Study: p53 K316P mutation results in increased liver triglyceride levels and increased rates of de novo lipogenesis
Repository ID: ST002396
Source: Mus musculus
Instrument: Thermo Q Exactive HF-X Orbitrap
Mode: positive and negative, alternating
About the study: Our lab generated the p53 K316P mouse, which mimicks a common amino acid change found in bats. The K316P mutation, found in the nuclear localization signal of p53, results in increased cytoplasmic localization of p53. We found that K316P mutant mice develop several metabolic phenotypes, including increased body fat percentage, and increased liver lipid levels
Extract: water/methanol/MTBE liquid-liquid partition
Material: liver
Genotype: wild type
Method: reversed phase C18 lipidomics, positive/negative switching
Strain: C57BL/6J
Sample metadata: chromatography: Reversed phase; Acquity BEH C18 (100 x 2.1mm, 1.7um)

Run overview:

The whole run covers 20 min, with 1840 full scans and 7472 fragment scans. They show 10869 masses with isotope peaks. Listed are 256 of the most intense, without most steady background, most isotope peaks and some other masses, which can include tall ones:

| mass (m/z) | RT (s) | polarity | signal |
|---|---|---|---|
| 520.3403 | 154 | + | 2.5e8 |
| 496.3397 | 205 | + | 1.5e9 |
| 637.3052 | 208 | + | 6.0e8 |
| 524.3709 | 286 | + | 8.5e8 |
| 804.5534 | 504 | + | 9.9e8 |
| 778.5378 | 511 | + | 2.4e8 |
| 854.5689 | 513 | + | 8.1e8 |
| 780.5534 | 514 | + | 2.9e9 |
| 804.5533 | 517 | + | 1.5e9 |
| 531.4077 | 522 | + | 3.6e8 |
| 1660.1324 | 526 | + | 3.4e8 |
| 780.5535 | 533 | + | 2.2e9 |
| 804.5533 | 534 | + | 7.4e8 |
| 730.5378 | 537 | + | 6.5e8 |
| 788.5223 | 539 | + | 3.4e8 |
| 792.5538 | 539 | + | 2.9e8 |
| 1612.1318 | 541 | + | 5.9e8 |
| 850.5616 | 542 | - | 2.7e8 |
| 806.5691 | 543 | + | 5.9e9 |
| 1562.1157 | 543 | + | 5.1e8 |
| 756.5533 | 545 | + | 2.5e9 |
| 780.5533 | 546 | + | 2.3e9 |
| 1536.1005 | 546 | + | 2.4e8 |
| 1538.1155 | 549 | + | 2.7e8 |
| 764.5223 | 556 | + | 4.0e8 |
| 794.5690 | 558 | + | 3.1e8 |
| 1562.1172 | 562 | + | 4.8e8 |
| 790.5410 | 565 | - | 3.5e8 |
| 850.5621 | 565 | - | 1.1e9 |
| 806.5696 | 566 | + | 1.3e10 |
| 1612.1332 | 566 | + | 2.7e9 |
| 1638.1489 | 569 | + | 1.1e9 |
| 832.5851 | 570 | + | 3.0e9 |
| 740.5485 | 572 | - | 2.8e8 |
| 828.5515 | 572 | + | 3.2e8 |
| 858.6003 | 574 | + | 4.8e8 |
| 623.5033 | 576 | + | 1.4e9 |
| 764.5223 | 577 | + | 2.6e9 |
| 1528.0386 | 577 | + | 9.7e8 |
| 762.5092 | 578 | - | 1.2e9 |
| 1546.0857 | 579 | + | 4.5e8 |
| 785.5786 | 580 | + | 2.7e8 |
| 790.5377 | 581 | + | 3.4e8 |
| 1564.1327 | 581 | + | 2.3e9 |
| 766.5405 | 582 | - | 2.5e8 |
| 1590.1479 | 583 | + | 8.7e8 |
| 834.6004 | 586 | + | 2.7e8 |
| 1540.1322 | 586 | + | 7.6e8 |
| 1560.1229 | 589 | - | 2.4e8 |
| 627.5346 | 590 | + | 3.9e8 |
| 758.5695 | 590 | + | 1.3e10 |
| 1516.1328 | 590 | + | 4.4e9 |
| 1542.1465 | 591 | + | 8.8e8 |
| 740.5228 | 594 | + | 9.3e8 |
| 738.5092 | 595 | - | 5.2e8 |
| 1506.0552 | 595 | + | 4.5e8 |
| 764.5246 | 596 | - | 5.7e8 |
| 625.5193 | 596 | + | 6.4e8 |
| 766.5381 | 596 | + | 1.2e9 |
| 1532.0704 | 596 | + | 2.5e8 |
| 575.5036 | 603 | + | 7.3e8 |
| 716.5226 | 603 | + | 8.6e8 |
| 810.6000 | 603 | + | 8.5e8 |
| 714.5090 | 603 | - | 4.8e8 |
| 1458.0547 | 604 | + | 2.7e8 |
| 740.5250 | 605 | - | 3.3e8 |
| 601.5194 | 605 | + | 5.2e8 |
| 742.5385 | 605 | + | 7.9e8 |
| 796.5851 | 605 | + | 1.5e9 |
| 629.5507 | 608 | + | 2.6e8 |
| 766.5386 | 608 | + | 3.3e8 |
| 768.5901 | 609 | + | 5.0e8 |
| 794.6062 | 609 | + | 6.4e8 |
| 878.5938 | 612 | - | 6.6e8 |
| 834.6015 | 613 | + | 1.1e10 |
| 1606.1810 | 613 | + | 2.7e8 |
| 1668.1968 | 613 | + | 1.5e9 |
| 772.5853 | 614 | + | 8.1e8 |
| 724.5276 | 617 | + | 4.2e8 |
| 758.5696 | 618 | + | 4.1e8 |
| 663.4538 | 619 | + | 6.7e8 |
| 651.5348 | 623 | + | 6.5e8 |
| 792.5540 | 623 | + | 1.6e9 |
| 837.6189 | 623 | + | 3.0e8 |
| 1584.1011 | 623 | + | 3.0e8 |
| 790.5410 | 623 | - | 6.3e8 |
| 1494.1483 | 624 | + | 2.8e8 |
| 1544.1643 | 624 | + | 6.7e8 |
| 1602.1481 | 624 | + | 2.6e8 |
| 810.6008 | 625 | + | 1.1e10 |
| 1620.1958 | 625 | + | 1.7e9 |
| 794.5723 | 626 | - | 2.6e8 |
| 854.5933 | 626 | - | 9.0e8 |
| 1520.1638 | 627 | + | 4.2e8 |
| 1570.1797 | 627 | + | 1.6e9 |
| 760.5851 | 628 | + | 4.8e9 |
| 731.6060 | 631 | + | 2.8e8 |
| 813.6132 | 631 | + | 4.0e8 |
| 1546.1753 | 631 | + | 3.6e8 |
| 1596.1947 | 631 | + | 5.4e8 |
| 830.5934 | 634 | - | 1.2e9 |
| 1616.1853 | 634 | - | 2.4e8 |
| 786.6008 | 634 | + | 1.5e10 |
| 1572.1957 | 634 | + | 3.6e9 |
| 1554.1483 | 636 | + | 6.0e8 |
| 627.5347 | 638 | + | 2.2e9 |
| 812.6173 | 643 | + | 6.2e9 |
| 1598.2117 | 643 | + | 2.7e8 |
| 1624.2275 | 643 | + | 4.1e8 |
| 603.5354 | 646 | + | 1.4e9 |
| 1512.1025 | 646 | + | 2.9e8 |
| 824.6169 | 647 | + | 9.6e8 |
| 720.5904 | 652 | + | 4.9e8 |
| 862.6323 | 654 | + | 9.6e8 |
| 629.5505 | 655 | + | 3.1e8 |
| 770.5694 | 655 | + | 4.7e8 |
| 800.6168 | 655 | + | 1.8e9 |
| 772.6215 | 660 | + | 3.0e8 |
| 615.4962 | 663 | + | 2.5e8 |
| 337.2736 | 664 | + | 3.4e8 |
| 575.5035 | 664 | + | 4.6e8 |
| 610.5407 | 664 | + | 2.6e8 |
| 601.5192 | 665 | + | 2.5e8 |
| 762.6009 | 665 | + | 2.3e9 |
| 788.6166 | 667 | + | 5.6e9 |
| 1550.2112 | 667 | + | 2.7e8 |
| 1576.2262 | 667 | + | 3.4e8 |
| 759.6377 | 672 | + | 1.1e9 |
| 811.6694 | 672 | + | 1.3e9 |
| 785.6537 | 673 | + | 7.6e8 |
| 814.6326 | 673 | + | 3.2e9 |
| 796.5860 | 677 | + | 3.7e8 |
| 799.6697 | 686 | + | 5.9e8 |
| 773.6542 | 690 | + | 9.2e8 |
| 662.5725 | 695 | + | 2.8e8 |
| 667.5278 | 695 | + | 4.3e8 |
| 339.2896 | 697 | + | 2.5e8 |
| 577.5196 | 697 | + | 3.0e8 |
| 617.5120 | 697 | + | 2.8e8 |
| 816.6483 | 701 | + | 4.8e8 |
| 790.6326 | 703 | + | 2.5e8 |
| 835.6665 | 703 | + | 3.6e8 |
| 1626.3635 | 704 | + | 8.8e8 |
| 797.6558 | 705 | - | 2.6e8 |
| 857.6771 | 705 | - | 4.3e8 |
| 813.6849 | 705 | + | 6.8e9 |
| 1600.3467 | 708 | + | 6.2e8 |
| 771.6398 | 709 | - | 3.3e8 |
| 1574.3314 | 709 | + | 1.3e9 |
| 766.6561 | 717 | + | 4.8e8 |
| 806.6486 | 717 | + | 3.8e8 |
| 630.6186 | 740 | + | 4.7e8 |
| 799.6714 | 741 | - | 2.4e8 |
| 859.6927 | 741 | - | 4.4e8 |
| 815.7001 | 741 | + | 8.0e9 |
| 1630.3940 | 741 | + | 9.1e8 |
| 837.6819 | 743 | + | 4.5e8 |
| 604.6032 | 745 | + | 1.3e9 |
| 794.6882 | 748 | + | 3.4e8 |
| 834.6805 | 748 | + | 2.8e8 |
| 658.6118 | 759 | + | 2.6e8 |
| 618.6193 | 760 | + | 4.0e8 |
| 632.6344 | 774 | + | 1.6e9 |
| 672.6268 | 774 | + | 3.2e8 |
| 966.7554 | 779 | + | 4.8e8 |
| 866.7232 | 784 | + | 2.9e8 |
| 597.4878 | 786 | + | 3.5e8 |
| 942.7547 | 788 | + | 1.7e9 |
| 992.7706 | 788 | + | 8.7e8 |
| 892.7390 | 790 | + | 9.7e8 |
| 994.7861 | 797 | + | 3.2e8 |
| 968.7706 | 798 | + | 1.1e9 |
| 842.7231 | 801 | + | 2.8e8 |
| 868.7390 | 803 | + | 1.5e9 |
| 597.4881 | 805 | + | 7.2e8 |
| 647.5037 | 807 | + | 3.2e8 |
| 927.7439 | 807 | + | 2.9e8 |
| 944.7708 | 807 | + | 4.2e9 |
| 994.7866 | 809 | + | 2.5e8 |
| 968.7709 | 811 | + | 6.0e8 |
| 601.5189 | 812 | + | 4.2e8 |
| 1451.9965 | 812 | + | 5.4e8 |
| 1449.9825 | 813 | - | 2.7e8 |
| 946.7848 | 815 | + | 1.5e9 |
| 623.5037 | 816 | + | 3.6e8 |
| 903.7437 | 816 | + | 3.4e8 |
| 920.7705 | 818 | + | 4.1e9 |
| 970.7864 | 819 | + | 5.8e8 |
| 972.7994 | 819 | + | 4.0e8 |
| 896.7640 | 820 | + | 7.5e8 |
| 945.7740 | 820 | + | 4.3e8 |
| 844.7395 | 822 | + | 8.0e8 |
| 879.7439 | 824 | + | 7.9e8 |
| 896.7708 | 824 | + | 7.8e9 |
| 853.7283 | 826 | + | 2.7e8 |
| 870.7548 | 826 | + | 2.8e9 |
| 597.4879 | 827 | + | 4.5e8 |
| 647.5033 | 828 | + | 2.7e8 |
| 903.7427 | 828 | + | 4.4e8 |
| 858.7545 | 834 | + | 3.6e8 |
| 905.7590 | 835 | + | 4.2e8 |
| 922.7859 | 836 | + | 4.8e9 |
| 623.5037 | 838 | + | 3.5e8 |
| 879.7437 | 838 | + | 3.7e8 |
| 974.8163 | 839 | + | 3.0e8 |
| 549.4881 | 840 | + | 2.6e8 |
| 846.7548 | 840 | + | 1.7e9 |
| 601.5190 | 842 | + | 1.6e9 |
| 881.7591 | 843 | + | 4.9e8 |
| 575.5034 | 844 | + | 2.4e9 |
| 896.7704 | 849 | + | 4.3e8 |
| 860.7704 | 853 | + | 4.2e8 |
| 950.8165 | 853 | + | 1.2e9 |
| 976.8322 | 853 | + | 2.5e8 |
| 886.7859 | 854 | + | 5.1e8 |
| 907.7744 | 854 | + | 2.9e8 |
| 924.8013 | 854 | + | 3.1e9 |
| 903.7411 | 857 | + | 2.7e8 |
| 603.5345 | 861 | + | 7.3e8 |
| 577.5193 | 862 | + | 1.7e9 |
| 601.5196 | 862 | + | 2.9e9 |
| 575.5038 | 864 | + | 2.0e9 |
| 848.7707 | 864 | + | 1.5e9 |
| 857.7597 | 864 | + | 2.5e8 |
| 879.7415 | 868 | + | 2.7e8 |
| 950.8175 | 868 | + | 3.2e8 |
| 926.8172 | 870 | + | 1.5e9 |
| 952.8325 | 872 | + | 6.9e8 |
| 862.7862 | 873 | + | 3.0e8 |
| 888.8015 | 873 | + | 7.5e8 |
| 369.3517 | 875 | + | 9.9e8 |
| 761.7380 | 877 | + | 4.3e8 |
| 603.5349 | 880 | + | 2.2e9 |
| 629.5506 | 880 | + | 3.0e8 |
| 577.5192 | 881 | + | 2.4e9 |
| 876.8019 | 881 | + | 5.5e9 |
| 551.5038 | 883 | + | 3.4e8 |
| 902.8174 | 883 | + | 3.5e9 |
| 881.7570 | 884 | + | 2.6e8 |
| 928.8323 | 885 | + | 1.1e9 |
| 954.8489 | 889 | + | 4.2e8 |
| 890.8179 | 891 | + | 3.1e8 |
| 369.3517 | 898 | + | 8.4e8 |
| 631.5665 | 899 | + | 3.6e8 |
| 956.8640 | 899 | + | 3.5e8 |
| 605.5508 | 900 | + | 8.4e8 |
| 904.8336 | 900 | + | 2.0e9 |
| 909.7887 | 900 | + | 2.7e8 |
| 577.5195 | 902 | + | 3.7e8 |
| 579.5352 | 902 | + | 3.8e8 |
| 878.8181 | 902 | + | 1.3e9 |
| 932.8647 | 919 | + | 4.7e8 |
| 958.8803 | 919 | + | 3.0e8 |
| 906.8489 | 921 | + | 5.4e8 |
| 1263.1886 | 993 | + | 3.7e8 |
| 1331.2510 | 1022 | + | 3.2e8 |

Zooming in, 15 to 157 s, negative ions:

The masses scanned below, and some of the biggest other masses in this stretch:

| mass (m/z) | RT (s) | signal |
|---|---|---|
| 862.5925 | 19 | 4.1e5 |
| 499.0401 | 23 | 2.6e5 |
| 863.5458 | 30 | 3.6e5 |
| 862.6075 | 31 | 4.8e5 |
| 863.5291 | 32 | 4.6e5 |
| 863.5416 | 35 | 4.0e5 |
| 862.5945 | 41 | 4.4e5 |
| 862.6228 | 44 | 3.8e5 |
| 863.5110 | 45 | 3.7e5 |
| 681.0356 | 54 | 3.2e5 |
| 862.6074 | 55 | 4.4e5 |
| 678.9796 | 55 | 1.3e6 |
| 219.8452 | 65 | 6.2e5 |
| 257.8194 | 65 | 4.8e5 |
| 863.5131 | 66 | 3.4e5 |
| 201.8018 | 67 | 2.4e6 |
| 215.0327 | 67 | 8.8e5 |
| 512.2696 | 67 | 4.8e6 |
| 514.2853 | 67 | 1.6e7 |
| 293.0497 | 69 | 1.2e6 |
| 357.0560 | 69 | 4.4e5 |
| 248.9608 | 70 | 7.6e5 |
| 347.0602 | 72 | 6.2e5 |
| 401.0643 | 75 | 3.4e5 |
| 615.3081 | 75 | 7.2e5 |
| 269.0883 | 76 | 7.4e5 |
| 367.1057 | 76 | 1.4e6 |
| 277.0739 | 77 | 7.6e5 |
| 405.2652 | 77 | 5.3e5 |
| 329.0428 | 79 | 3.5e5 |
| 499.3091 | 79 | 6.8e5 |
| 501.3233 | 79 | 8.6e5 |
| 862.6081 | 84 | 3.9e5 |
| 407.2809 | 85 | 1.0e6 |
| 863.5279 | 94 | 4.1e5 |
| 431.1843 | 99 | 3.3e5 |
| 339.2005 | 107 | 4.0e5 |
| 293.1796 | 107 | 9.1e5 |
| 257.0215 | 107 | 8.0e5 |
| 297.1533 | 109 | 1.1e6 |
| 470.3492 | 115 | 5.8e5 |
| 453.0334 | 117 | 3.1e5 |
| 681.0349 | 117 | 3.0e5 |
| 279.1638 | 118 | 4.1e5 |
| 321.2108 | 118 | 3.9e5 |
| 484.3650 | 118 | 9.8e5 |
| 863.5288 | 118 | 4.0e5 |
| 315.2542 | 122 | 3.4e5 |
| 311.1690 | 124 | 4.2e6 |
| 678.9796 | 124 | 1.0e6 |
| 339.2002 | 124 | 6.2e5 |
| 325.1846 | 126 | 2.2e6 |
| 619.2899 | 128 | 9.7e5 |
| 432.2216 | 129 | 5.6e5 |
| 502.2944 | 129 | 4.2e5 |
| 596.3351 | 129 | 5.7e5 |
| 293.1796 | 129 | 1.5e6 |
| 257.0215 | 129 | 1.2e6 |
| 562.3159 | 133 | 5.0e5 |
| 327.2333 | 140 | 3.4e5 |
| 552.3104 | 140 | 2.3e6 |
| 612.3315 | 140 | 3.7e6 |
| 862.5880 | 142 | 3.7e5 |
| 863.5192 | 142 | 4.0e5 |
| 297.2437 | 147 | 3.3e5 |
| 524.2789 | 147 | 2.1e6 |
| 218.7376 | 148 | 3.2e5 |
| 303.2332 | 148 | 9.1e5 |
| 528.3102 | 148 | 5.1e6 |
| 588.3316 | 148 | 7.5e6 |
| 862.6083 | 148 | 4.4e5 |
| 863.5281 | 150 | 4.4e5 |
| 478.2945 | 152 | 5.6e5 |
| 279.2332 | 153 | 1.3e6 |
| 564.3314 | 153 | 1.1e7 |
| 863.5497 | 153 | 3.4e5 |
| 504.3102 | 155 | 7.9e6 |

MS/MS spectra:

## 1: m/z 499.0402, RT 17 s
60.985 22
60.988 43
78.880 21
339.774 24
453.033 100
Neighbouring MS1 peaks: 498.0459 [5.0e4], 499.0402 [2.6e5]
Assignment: Reads as inorganic or metal-containing ion.

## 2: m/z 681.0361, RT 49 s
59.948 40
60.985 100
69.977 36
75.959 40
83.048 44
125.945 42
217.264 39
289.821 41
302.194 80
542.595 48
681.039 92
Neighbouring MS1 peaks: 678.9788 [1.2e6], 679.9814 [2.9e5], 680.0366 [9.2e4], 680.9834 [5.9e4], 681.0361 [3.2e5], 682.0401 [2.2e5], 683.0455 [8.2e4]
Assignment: Reads as inorganic or metal-containing ion.

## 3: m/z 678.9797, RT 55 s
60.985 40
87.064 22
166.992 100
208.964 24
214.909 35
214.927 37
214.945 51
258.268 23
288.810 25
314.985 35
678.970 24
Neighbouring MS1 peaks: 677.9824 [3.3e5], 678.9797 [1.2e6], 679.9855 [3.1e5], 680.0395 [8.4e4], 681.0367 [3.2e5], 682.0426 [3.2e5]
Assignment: Reads as inorganic or metal-containing ion.

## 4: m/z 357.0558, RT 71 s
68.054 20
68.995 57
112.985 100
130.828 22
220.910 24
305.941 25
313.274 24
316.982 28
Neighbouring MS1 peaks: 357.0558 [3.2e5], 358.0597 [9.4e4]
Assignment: Reads as inorganic or metal-containing ion.

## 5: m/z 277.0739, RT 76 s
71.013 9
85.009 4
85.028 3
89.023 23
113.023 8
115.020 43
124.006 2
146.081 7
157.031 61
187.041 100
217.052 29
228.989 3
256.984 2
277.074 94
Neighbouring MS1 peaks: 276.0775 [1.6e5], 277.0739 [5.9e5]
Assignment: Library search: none. Formula candidates: C13H14N2O3P- 0.14.

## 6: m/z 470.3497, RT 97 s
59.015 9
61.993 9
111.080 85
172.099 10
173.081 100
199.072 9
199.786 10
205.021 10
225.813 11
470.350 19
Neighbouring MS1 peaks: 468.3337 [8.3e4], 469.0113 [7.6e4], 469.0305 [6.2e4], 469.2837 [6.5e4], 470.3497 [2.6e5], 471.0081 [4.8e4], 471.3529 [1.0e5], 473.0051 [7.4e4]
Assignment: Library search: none. No formula scored well. Small ions: 172.099 C8H14NO3-, 59.015 C2H3O2-.

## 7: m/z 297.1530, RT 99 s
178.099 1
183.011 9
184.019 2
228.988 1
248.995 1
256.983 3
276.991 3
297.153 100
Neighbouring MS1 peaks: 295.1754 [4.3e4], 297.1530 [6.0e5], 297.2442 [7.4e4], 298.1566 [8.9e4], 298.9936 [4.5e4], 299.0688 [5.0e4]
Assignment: Ion formula probably C16H25O3S-. A better scan would help confirm this.

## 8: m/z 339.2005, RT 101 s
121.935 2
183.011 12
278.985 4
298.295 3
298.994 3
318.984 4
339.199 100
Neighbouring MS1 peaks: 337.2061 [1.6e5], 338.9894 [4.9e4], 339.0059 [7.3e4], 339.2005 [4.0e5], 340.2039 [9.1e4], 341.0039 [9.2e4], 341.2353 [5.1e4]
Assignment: C19H31O3S-; most likely C19H32O3S as [M-H]-. No structure assigned.

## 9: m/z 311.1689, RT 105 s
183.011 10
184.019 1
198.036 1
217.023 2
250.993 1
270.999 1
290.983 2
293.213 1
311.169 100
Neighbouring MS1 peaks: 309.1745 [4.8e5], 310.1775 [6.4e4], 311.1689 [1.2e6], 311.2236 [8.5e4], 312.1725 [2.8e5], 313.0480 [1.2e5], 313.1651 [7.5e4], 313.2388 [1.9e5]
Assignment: C17H27O3S-; most likely C17H28O3S as [M-H]-. No structure assigned.

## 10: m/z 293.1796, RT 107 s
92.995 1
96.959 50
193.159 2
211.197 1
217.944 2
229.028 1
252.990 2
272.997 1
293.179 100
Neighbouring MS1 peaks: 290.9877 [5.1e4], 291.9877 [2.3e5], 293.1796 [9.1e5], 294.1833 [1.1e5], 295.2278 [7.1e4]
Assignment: C14H29O4S-; most likely C14H30O4S as [M-H]-. No structure assigned.

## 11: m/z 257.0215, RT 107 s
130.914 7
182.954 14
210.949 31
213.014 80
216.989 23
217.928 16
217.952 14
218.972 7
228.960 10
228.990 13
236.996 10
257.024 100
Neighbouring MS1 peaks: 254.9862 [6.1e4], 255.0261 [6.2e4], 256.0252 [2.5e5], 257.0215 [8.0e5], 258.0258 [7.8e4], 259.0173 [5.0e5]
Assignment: Reads as nickel adduct ion (NiC6H16N2O3Cl-). A better scan would help confirm this.

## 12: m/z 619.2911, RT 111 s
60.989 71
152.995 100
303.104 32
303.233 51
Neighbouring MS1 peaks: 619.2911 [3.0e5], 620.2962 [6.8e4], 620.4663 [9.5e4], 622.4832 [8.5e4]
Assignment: Ion formula probably C29H48O12P-. A better scan would help confirm this.

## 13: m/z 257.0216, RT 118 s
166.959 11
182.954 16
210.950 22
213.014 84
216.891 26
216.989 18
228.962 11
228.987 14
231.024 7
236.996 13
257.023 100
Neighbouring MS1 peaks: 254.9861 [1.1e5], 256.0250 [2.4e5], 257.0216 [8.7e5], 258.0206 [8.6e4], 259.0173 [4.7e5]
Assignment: Reads as nickel adduct ion (NiC6H16N2O3Cl-).

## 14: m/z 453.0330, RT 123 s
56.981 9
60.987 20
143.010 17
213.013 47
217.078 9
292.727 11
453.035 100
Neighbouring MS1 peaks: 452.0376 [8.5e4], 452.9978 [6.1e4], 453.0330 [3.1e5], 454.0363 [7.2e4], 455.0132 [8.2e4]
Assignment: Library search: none. Formula candidates: C20H13N4O5S2- 0.09.

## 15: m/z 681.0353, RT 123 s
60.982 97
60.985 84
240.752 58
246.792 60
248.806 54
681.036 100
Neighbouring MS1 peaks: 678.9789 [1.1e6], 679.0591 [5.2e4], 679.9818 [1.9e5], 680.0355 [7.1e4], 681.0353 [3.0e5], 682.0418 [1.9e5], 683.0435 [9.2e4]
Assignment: Reads as inorganic or metal-containing ion.

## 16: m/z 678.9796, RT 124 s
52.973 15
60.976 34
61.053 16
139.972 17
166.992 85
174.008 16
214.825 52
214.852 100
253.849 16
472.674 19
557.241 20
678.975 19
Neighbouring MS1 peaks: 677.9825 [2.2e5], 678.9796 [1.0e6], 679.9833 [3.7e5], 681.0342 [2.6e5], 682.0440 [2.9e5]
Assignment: Reads as inorganic or metal-containing ion.

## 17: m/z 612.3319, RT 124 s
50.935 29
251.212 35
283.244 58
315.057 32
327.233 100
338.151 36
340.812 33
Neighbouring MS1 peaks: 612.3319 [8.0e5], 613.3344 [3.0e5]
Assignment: Probably LPC 22:6, C30H50NO7P, as [M+HCOO]-.
Peak formulas, by exact mass:
283.244 C21H31-
327.233 C15H36O5P-

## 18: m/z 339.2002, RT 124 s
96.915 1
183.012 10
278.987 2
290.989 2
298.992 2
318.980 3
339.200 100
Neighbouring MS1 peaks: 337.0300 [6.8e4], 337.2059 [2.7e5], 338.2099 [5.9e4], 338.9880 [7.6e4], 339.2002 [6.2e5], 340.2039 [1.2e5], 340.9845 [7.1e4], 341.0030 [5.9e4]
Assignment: C19H31O3S-; most likely C19H32O3S as [M-H]-. No structure assigned.

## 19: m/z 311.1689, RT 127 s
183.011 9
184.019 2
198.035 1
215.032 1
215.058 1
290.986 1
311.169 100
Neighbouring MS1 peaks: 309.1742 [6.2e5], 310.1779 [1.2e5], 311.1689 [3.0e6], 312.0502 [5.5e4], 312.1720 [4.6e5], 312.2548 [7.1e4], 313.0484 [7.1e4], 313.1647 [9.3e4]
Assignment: Ion formula C17H27O3S-; adduct and structure open. A better scan would help confirm this.

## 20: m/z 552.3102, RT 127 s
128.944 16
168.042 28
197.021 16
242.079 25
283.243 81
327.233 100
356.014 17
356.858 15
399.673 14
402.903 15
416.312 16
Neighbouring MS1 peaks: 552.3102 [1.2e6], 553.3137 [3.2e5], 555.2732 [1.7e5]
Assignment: Ion formula probably C29H47NO7P-. This ion alone may not settle the call.

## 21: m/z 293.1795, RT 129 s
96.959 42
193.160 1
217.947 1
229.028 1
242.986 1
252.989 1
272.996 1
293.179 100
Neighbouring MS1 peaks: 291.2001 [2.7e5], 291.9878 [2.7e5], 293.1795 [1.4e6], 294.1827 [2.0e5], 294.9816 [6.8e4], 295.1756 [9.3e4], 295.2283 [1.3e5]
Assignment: C14H29O4S-; most likely C14H30O4S as [M-H]-. No structure assigned.

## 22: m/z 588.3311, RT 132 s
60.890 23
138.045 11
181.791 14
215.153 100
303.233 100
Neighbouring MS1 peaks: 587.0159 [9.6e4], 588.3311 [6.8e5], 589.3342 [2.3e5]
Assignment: Probably LPC 20:4, C28H50NO7P, as [M+HCOO]-.
Peak formulas, by exact mass:
303.233 C20H31O2-

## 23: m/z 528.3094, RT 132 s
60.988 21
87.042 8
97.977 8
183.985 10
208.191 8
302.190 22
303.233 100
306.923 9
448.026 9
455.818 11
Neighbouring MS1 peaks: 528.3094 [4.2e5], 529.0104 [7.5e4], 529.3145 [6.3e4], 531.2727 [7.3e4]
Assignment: Ion formula probably C27H47NO7P-. This ion alone may not settle the call.

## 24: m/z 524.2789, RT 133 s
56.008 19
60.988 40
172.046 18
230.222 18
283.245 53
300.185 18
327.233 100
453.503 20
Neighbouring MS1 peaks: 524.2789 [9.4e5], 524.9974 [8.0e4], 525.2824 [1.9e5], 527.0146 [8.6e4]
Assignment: A weak lead: LPE 22:6, C27H44NO7P, [M-H]-.
Peak formulas, by exact mass:
283.245 C21H31-
327.233 C22H31O2-

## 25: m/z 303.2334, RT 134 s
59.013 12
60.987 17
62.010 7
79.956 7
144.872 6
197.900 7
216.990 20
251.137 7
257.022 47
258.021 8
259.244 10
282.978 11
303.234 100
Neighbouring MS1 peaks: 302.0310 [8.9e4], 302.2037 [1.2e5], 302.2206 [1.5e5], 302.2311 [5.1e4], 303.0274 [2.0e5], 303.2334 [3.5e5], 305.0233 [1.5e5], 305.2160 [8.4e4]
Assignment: Appears at about the same time as scan 22, which has this ion among its fragments, so it may be a piece formed before the scan. Going by this scan only: Ion formula C20H31O2-; adduct and structure open. May be an in-source fragment.

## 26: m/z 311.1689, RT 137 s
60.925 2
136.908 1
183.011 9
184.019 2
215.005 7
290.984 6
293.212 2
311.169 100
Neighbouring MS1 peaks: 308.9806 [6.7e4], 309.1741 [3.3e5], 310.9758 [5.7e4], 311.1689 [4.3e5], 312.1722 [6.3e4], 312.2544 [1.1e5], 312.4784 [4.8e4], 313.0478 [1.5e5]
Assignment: C17H27O3S-; most likely C17H28O3S as [M-H]-. No structure assigned.

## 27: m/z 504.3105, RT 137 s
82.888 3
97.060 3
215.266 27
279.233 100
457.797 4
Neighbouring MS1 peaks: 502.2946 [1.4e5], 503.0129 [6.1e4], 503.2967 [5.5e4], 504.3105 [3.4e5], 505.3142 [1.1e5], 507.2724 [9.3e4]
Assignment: Ion formula probably C25H47NO7P-.

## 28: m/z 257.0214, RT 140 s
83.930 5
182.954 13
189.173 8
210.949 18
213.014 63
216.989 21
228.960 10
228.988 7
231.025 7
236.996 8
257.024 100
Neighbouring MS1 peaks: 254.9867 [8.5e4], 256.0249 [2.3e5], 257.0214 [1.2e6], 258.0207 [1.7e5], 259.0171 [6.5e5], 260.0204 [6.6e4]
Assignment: Reads as nickel adduct ion (NiC6H16N2O3Cl-).

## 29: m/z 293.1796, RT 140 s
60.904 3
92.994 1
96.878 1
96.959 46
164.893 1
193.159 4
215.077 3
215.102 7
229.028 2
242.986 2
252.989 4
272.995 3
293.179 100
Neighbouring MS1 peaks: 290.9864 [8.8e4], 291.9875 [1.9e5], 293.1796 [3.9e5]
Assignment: C14H29O4S-; most likely C14H30O4S as [M-H]-. No structure assigned.

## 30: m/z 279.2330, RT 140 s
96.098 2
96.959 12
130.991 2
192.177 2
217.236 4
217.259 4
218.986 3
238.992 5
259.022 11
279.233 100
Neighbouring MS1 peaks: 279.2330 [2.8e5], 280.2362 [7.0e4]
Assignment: Ion formula probably C18H31O2-. A better scan would help confirm this.

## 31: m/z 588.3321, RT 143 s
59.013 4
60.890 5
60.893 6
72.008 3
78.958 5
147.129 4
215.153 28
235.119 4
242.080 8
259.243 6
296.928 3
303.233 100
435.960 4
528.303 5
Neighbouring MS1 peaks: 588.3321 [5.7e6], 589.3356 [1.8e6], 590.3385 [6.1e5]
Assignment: C29H51NO9P-; most likely C28H50NO7P as [M+HCOO]-. No structure assigned.
Peak formulas, by exact mass:
242.080 C7H17NO6P-
259.243 C19H31-
303.233 C20H31O2-

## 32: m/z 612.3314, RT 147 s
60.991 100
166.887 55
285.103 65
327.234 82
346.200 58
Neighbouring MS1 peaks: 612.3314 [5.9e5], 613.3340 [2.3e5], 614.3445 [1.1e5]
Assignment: Ion formula probably C31H51NO9P-.

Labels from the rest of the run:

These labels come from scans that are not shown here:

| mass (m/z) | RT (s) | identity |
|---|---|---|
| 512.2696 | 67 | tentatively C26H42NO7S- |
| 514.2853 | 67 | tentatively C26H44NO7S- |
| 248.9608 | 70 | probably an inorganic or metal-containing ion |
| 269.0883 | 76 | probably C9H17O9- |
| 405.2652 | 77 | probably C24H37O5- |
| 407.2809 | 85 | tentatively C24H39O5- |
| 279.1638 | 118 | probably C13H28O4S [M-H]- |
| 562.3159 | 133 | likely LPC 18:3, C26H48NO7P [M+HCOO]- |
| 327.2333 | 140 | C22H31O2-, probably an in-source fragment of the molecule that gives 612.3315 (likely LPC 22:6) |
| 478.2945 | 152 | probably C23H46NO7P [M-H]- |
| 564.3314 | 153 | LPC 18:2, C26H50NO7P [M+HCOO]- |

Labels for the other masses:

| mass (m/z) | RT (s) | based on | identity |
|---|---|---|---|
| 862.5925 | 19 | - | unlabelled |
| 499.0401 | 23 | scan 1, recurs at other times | probably an inorganic or metal-containing ion (perhaps background, or a peak's tail) |
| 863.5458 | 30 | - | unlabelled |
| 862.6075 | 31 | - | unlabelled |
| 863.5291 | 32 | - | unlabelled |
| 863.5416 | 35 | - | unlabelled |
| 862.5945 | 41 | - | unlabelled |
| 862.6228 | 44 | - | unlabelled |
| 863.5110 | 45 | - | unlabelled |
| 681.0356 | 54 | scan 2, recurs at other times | probably an inorganic or metal-containing ion (perhaps background, or a peak's tail) |
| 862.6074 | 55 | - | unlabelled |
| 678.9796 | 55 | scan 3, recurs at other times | probably an inorganic or metal-containing ion (perhaps background, or a peak's tail) |
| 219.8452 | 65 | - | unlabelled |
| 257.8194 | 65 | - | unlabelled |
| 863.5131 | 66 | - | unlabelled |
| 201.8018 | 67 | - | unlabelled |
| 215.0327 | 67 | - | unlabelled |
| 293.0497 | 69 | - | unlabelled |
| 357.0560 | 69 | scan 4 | probably an inorganic or metal-containing ion |
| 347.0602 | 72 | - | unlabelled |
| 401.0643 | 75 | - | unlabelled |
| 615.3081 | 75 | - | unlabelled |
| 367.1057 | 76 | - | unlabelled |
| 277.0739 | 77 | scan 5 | unlabelled |
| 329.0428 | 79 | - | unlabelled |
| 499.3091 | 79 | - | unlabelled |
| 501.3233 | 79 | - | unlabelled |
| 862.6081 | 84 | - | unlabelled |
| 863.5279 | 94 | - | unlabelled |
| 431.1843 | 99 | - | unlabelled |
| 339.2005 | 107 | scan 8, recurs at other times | probably C19H32O3S [M-H]- (perhaps background, or a peak's tail) |
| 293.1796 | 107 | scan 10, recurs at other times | probably C14H30O4S [M-H]- (perhaps background, or a peak's tail) |
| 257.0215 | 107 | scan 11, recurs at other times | probably a nickel adduct ion (perhaps background, or a peak's tail) |
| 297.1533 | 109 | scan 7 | tentatively C16H25O3S- |
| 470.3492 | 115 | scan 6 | unlabelled |
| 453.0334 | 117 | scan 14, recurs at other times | unlabelled (perhaps background, or a peak's tail) |
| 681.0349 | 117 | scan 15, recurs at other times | probably an inorganic or metal-containing ion (perhaps background, or a peak's tail) |
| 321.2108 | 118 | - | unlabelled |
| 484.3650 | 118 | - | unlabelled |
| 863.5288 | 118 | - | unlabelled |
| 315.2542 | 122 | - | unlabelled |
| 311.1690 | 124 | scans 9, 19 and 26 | probably C17H28O3S [M-H]- |
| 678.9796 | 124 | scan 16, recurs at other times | probably an inorganic or metal-containing ion (perhaps background, or a peak's tail) |
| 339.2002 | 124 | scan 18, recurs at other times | probably C19H32O3S [M-H]- (perhaps background, or a peak's tail) |
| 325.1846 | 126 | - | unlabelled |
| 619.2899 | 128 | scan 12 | tentatively C29H48O12P- |
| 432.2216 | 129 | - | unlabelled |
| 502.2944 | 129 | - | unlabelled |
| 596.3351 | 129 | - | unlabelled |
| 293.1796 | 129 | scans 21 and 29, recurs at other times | probably C14H30O4S [M-H]- (perhaps background, or a peak's tail) |
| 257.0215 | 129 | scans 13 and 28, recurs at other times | probably a nickel adduct ion (perhaps background, or a peak's tail) |
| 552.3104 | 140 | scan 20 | tentatively C29H47NO7P- |
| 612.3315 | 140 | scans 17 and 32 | likely LPC 22:6, C30H50NO7P [M+HCOO]- |
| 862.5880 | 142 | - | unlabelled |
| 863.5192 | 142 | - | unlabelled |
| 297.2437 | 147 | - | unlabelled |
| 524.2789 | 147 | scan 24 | tentatively LPE 22:6, C27H44NO7P [M-H]- |
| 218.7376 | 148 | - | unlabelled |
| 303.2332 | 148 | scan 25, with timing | C20H31O2-, probably an in-source fragment of the molecule that gives 588.3316 (likely LPC 20:4) |
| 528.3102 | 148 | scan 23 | tentatively C27H47NO7P- |
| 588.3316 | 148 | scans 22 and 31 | likely LPC 20:4, C28H50NO7P [M+HCOO]- |
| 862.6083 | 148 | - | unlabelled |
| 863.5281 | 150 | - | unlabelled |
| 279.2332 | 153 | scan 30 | tentatively C18H31O2- |
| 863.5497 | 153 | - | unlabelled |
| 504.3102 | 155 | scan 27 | tentatively C25H47NO7P- |

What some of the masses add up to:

- At 140 s, 2 masses probably come from one molecule, likely LPC 22:6 (C30H50NO7P): 612.3315 [M+HCOO]- and 327.2333 fragment.
- At 148 s, 2 masses probably come from one molecule, likely LPC 20:4 (C28H50NO7P): 588.3316 [M+HCOO]- and 303.2332 fragment.